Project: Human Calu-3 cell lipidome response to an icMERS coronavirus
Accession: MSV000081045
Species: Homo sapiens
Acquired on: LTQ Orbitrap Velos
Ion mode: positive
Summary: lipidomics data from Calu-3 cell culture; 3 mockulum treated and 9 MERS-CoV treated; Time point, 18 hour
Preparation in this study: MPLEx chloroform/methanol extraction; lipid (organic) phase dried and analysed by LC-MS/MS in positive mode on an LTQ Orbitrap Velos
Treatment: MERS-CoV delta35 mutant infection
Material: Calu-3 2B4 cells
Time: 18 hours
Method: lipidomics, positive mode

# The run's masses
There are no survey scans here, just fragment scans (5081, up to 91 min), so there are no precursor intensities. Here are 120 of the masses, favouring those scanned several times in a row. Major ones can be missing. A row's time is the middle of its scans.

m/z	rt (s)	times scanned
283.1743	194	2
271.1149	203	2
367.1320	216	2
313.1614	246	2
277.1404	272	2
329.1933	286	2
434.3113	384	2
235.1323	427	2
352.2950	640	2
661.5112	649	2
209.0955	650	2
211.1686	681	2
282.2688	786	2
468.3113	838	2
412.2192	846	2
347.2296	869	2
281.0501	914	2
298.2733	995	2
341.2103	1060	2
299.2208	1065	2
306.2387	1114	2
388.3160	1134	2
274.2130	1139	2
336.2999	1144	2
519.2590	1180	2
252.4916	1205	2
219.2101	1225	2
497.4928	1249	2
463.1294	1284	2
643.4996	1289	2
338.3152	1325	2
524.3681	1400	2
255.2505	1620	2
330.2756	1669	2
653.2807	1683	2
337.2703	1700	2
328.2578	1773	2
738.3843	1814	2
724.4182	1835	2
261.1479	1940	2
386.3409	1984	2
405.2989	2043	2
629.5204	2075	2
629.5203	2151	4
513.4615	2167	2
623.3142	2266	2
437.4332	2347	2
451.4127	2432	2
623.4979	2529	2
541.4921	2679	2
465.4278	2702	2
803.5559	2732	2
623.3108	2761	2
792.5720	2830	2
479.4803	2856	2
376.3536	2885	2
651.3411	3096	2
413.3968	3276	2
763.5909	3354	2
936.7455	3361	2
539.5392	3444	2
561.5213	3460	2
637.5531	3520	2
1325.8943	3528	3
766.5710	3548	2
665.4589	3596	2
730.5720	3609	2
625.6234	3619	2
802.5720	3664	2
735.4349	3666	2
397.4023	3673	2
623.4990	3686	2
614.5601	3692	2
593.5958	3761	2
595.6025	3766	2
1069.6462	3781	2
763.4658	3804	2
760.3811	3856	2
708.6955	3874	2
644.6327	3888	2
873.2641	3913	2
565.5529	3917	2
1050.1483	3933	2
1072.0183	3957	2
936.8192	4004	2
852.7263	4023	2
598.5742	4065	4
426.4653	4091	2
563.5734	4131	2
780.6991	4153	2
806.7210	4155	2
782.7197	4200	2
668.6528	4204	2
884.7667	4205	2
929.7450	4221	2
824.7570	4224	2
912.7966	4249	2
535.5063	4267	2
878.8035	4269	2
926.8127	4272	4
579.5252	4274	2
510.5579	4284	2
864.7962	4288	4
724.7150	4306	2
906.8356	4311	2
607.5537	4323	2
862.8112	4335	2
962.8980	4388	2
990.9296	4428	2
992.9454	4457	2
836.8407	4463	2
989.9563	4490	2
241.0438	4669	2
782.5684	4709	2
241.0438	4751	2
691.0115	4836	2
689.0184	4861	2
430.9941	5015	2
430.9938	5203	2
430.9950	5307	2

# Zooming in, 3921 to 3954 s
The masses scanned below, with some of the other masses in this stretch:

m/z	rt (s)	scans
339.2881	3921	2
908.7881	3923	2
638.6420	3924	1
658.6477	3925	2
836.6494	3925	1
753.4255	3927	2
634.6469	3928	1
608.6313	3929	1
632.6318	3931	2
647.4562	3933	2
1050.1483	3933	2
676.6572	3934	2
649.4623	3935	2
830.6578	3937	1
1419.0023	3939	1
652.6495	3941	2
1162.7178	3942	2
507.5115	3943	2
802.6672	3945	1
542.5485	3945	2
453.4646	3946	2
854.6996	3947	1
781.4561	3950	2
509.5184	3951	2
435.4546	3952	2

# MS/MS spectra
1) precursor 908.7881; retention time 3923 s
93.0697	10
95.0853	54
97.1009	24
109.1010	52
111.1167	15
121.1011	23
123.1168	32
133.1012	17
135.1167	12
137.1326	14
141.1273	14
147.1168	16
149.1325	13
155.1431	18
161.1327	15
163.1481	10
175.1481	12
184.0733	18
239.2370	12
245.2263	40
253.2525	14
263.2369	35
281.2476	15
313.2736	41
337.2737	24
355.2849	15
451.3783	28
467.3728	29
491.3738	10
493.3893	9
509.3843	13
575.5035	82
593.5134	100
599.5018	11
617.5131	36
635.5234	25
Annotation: Tentative composition C55H106NO8+.
Assigned peaks:
- m/z 635.5234 C39H71O6+
- m/z 593.5134 C37H69O5+
- m/z 575.5035 C37H67O4+
- m/z 509.3843 C30H53O6+
- m/z 493.3893 C30H53O5+
- m/z 491.3738 C30H51O5+
- m/z 467.3728 C28H51O5+
- m/z 451.3783 C28H51O4+
- m/z 355.2849 C21H39O4+
- m/z 337.2737 C21H37O3+
- m/z 313.2736 C19H37O3+
- m/z 281.2476 C18H33O2+
- m/z 263.2369 C18H31O+
- m/z 253.2525 C17H33O+
- m/z 245.2263 C18H29+
- m/z 239.2370 C16H31O+
- m/z 175.1481 C13H19+
- m/z 163.1481 C12H19+
- m/z 161.1327 C12H17+
- m/z 155.1431 C10H19O+
- m/z 149.1325 C11H17+
- m/z 147.1168 C11H15+
- m/z 141.1273 C9H17O+
- m/z 137.1326 C10H17+
- m/z 135.1167 C10H15+
- m/z 133.1012 C10H13+
- m/z 123.1168 C9H15+
- m/z 121.1011 C9H13+
- m/z 111.1167 C8H15+
- m/z 109.1010 C8H13+
- m/z 97.1009 C7H13+
- m/z 95.0853 C7H11+
- m/z 93.0697 C7H9+

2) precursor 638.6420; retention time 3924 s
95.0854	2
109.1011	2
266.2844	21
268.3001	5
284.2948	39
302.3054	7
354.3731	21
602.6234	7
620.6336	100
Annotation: Likely the lipid Cer 41:0;O2 (C41H83NO3, [M+H]+).
Assigned peaks:
- m/z 620.6336 C41H82NO2+
- m/z 602.6234 C41H80NO+
- m/z 354.3731 C23H48NO+
- m/z 302.3054 C18H40NO2+
- m/z 284.2948 C18H38NO+
- m/z 268.3001 C18H38N+
- m/z 266.2844 C18H36N+

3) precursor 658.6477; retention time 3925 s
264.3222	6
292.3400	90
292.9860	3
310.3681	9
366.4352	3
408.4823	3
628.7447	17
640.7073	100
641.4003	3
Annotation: Ion formula C44H84NO2+; adduct and structure open. This scan alone may not settle the call. Some main peaks are unassigned, so the spectrum may be mixed.

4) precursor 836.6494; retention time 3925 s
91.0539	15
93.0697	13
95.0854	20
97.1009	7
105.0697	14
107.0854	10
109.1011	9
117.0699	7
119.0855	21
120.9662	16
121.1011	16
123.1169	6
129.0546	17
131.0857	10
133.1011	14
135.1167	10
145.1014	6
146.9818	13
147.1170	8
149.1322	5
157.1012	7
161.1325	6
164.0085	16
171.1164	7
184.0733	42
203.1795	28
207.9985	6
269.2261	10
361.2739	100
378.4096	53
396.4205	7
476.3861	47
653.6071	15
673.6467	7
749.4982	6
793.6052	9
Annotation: Ion formula C49H91NO7P+; adduct and structure open.
Assigned peaks:
- m/z 673.6467 C45H85O3+
- m/z 476.3861 C26H55NO4P+
- m/z 396.4205 C26H54NO+
- m/z 378.4096 C26H52N+
- m/z 361.2739 C23H37O3+
- m/z 269.2261 C20H29+
- m/z 203.1795 C15H23+
- m/z 184.0733 C5H15NO4P+
- m/z 171.1164 C13H15+
- m/z 161.1325 C12H17+
- m/z 157.1012 C12H13+
- m/z 149.1322 C11H17+
- m/z 147.1170 C11H15+
- m/z 145.1014 C11H13+
- m/z 135.1167 C10H15+
- m/z 133.1011 C10H13+
- m/z 131.0857 C10H11+
- m/z 129.0546 C6H9O3+
- m/z 123.1169 C9H15+
- m/z 121.1011 C9H13+
- m/z 119.0855 C9H11+
- m/z 117.0699 C9H9+
- m/z 109.1011 C8H13+
- m/z 107.0854 C8H11+
- m/z 105.0697 C8H9+
- m/z 97.1009 C7H13+
- m/z 95.0854 C7H11+
- m/z 93.0697 C7H9+
- m/z 91.0539 C7H7+

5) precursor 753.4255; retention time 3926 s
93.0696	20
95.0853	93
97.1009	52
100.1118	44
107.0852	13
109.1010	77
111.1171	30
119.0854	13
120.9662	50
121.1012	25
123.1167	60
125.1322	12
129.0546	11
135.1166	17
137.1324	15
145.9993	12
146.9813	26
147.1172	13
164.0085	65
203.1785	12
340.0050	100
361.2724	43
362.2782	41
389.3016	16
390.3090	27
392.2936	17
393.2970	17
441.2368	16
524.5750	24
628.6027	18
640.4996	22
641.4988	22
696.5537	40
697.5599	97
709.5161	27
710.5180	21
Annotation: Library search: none. Formula: undetermined. Small ions: 147.1172 C11H15+, 137.1324 C10H17+, 135.1166 C10H15+, 129.0546 C6H9O3+, 125.1322 C9H17+, 123.1167 C9H15+, 121.1012 C9H13+, 119.0854 C9H11+, 111.1171 C8H15+, 109.1010 C8H13+, 107.0852 C8H11+, 100.1118 C6H14N+, 97.1009 C7H13+, 95.0853 C7H11+, 93.0696 C7H9+.

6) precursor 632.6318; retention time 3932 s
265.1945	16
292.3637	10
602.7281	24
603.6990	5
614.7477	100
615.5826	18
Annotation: Ion formula C42H82NO2+; adduct and structure open. This scan alone may not settle the call. Some main peaks are unassigned, so the spectrum may be mixed.

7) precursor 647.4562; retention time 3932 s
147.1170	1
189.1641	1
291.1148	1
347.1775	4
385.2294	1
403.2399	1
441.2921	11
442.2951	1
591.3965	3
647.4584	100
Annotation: Tentatively Irgafos 168, CC(C)(C)c1ccc(OP(Oc2ccc(C(C)(C)C)cc2C(C)(C)C)Oc2ccc(C(C)(C)C)cc2C(C)(C)C)c(C(C)(C)C)c1 (C42H63O3P, [M+H]+).
Chance of each structure for C42H63O3P [M+H]+:
- Irgafos 168, CC(C)(C)c1ccc(OP(Oc2ccc(C(C)(C)C)cc2C(C)(C)C)Oc2ccc(C(C)(C)C)cc2C(C)(C)C)c(C(C)(C)C)c1, p=0.61
- tris(3,5-ditert-butylphenyl) phosphite, CC(C)(C)c1cc(OP(Oc2cc(C(C)(C)C)cc(C(C)(C)C)c2)Oc2cc(C(C)(C)C)cc(C(C)(C)C)c2)cc(C(C)(C)C)c1, p=0.07
- none of these, p=0.32
Assigned peaks:
- m/z 647.4584 C42H64O3P+ (precursor)
- m/z 591.3965 C38H56O3P+
- m/z 403.2399 C24H36O3P+
- m/z 347.1775 C20H28O3P+
- m/z 291.1148 C16H20O3P+
- m/z 189.1641 C14H21+
- m/z 147.1170 C11H15+

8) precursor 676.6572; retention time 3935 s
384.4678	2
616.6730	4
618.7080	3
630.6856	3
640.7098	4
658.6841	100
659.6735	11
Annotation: Reads as inorganic or metal-containing ion.

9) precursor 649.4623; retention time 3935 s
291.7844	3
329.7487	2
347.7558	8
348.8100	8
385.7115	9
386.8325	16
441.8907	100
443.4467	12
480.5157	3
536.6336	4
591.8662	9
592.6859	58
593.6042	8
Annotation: Tentative composition C42H64O3P+. The selected precursor is its M+2 isotope peak.

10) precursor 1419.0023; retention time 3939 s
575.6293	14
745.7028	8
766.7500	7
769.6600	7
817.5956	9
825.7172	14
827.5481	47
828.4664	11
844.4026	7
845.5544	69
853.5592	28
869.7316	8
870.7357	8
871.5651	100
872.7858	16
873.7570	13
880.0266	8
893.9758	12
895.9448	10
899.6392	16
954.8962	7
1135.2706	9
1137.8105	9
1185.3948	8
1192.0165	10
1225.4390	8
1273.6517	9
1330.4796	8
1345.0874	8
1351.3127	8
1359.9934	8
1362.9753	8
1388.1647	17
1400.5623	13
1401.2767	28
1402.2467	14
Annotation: Tentative composition C77H146NO17P2+. Some main peaks are unassigned, so the spectrum may be mixed.

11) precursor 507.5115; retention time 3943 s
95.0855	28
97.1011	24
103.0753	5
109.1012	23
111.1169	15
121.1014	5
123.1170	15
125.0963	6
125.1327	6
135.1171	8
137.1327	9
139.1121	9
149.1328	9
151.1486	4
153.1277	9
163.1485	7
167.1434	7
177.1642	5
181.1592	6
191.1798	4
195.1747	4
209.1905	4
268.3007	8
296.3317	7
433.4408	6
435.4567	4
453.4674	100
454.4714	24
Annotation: Tentative composition C34H67O2+.
Assigned peaks:
- m/z 453.4674 C30H61O2+
- m/z 435.4567 C30H59O+
- m/z 433.4408 C30H57O+
- m/z 195.1747 C13H23O+
- m/z 181.1592 C12H21O+
- m/z 177.1642 C13H21+
- m/z 167.1434 C11H19O+
- m/z 163.1485 C12H19+
- m/z 153.1277 C10H17O+
- m/z 149.1328 C11H17+
- m/z 139.1121 C9H15O+
- m/z 137.1327 C10H17+
- m/z 135.1171 C10H15+
- m/z 125.1327 C9H17+
- m/z 125.0963 C8H13O+
- m/z 123.1170 C9H15+
- m/z 121.1014 C9H13+
- m/z 111.1169 C8H15+
- m/z 109.1012 C8H13+
- m/z 103.0753 C5H11O2+
- m/z 97.1011 C7H13+
- m/z 95.0855 C7H11+

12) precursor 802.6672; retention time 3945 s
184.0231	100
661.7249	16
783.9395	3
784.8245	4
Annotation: Tentative composition C46H93NO7P+. This scan alone may not settle the call.

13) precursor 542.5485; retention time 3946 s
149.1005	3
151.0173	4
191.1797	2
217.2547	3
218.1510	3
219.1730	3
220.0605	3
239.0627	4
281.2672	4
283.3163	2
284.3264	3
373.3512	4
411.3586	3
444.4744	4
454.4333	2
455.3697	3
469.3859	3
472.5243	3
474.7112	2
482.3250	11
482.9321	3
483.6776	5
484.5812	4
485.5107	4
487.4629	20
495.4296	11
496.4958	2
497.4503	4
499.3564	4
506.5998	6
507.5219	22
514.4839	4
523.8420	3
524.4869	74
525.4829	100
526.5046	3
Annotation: Tentative composition C34H72NO3+. This scan alone may not settle the call.

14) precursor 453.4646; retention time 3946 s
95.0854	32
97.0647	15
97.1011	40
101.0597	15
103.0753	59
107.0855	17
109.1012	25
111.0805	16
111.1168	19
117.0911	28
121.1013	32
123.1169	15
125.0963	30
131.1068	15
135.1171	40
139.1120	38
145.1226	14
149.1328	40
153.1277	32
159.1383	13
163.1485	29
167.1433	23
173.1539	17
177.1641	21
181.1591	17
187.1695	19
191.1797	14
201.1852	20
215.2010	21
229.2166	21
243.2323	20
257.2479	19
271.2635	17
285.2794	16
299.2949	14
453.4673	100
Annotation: Tentative composition C30H61O2+.
Assigned peaks:
- m/z 453.4673 C30H61O2+ (precursor)
- m/z 299.2949 C19H39O2+
- m/z 285.2794 C18H37O2+
- m/z 271.2635 C17H35O2+
- m/z 257.2479 C16H33O2+
- m/z 243.2323 C15H31O2+
- m/z 229.2166 C14H29O2+
- m/z 215.2010 C13H27O2+
- m/z 201.1852 C12H25O2+
- m/z 191.1797 C14H23+
- m/z 187.1695 C11H23O2+
- m/z 181.1591 C12H21O+
- m/z 177.1641 C13H21+
- m/z 173.1539 C10H21O2+
- m/z 167.1433 C11H19O+
- m/z 163.1485 C12H19+
- m/z 159.1383 C9H19O2+
- m/z 153.1277 C10H17O+
- m/z 149.1328 C11H17+
- m/z 145.1226 C8H17O2+
- m/z 139.1120 C9H15O+
- m/z 135.1171 C10H15+
- m/z 131.1068 C7H15O2+
- m/z 125.0963 C8H13O+
- m/z 123.1169 C9H15+
- m/z 121.1013 C9H13+
- m/z 117.0911 C6H13O2+
- m/z 111.1168 C8H15+
- m/z 111.0805 C7H11O+
- m/z 109.1012 C8H13+
- m/z 107.0855 C8H11+
- m/z 103.0753 C5H11O2+
- m/z 101.0597 C5H9O2+
- m/z 97.1011 C7H13+
- m/z 97.0647 C6H9O+
- m/z 95.0854 C7H11+

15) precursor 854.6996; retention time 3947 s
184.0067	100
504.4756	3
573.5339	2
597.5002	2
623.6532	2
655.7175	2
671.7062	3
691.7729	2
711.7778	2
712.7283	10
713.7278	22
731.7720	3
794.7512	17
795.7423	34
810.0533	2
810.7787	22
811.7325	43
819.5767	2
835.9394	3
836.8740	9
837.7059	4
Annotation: Tentative composition C50H97NO7P+. This scan alone may not settle the call.

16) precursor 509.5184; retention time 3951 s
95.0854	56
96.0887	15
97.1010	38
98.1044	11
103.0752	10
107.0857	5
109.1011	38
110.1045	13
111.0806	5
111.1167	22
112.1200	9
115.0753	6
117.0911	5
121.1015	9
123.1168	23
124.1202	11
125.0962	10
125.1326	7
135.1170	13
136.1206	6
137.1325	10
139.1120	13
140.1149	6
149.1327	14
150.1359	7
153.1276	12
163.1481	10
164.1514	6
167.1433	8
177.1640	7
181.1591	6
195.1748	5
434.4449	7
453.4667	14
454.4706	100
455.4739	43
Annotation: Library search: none. Formula: undetermined. Small ions: 167.1433 C11H19O+, 163.1481 C12H19+, 153.1276 C10H17O+, 149.1327 C11H17+, 139.1120 C9H15O+, 137.1325 C10H17+, 135.1170 C10H15+, 125.1326 C9H17+, 125.0962 C8H13O+, 123.1168 C9H15+, 121.1015 C9H13+, 117.0911 C6H13O2+, 115.0753 C6H11O2+, 111.1167 C8H15+, 111.0806 C7H11O+, 109.1011 C8H13+, 103.0752 C5H11O2+, 97.1010 C7H13+, 95.0854 C7H11+.

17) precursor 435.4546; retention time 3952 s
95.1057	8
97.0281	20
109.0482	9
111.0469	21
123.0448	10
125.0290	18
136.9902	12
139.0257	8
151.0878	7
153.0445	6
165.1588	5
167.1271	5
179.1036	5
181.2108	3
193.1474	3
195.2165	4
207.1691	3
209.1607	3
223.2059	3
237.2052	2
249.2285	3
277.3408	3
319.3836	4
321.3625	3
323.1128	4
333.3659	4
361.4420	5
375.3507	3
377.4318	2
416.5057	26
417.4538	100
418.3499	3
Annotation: Ion formula C30H59O+; adduct and structure open. This scan alone may not settle the call. Some main peaks are unassigned, so the spectrum may be mixed.

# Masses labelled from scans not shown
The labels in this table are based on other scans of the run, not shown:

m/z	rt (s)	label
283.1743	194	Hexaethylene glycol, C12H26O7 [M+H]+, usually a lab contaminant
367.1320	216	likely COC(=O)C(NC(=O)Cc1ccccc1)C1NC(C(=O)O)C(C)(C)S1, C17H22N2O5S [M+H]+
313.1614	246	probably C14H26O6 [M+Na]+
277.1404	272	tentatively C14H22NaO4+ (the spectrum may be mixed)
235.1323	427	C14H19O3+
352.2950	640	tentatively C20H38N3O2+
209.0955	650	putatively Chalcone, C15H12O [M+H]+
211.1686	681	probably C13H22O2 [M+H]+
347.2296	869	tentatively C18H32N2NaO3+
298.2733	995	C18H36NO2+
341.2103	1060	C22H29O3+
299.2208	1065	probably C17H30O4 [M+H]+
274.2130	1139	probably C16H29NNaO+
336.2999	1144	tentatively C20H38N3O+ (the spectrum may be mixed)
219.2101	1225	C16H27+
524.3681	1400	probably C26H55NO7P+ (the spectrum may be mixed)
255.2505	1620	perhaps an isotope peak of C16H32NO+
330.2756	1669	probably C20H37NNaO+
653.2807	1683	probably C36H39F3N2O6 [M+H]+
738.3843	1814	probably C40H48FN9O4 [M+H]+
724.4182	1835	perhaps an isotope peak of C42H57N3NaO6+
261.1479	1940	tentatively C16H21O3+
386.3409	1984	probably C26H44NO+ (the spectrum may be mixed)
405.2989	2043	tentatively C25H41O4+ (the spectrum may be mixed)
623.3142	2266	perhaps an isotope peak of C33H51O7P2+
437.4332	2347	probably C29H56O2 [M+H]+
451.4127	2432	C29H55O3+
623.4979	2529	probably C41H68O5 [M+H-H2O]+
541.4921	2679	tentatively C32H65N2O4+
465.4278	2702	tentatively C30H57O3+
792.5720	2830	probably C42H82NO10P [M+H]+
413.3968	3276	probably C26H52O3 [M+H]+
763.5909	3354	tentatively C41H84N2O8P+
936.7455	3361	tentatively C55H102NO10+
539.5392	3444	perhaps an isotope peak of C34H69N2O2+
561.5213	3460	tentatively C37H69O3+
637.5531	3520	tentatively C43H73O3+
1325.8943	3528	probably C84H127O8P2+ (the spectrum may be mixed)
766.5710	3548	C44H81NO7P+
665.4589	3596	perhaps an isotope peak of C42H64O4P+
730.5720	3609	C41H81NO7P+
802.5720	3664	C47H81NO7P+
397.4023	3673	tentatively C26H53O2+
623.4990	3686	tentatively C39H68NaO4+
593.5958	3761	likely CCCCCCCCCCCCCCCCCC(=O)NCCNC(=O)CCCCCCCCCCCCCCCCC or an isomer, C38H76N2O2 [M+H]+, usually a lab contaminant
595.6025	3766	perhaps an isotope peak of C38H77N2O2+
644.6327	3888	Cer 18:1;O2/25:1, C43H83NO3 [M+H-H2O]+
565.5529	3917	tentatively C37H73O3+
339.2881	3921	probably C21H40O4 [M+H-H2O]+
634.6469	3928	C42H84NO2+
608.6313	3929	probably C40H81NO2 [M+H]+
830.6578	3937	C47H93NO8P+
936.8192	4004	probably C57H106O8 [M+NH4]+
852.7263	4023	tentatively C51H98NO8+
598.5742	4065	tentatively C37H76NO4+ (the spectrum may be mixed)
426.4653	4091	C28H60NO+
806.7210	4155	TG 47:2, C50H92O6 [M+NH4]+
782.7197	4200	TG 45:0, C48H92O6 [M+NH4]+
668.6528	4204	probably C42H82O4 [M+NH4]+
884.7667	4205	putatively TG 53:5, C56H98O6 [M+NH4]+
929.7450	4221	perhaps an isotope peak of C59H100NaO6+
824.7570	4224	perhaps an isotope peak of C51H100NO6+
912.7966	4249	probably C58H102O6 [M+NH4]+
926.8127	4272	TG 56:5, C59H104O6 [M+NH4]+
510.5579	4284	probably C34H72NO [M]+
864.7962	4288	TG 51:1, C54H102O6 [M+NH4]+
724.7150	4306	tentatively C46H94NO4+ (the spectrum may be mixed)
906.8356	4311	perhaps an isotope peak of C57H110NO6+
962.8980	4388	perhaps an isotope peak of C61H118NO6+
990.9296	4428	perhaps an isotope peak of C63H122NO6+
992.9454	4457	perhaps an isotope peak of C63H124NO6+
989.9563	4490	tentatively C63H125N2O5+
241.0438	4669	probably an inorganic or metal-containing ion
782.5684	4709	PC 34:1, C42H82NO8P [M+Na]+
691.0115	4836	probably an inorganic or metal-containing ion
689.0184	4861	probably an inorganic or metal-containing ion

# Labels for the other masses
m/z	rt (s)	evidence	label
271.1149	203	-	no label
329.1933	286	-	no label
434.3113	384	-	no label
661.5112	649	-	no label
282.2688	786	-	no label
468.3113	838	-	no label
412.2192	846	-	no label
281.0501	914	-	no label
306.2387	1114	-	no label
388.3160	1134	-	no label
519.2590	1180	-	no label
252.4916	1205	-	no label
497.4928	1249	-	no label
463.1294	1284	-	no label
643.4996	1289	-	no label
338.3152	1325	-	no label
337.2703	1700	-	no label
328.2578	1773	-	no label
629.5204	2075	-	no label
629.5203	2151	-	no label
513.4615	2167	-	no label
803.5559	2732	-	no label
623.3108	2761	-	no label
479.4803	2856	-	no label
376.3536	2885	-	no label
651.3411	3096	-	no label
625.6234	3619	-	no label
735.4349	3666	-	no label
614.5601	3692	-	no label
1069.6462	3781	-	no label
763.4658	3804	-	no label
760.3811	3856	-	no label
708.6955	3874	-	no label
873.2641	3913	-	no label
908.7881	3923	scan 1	tentatively C55H106NO8+
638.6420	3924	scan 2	likely Cer 41:0;O2, C41H83NO3 [M+H]+
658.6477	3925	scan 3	probably C44H84NO2+ (the spectrum may be mixed)
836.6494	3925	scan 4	C49H91NO7P+
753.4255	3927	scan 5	no label
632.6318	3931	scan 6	probably C42H82NO2+ (the spectrum may be mixed)
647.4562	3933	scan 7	tentatively Irgafos 168, C42H63O3P [M+H]+, usually a lab contaminant
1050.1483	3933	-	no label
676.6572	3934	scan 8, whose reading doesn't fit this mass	no label
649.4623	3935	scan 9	perhaps an isotope peak of C42H64O3P+
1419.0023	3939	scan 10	tentatively C77H146NO17P2+ (the spectrum may be mixed)
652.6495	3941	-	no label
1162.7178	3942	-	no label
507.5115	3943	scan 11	tentatively C34H67O2+
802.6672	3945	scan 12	tentatively C46H93NO7P+
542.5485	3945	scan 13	tentatively C34H72NO3+
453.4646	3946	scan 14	tentatively C30H61O2+
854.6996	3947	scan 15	tentatively C50H97NO7P+
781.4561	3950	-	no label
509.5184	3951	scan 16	no label
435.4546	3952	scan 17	probably C30H59O+ (the spectrum may be mixed)
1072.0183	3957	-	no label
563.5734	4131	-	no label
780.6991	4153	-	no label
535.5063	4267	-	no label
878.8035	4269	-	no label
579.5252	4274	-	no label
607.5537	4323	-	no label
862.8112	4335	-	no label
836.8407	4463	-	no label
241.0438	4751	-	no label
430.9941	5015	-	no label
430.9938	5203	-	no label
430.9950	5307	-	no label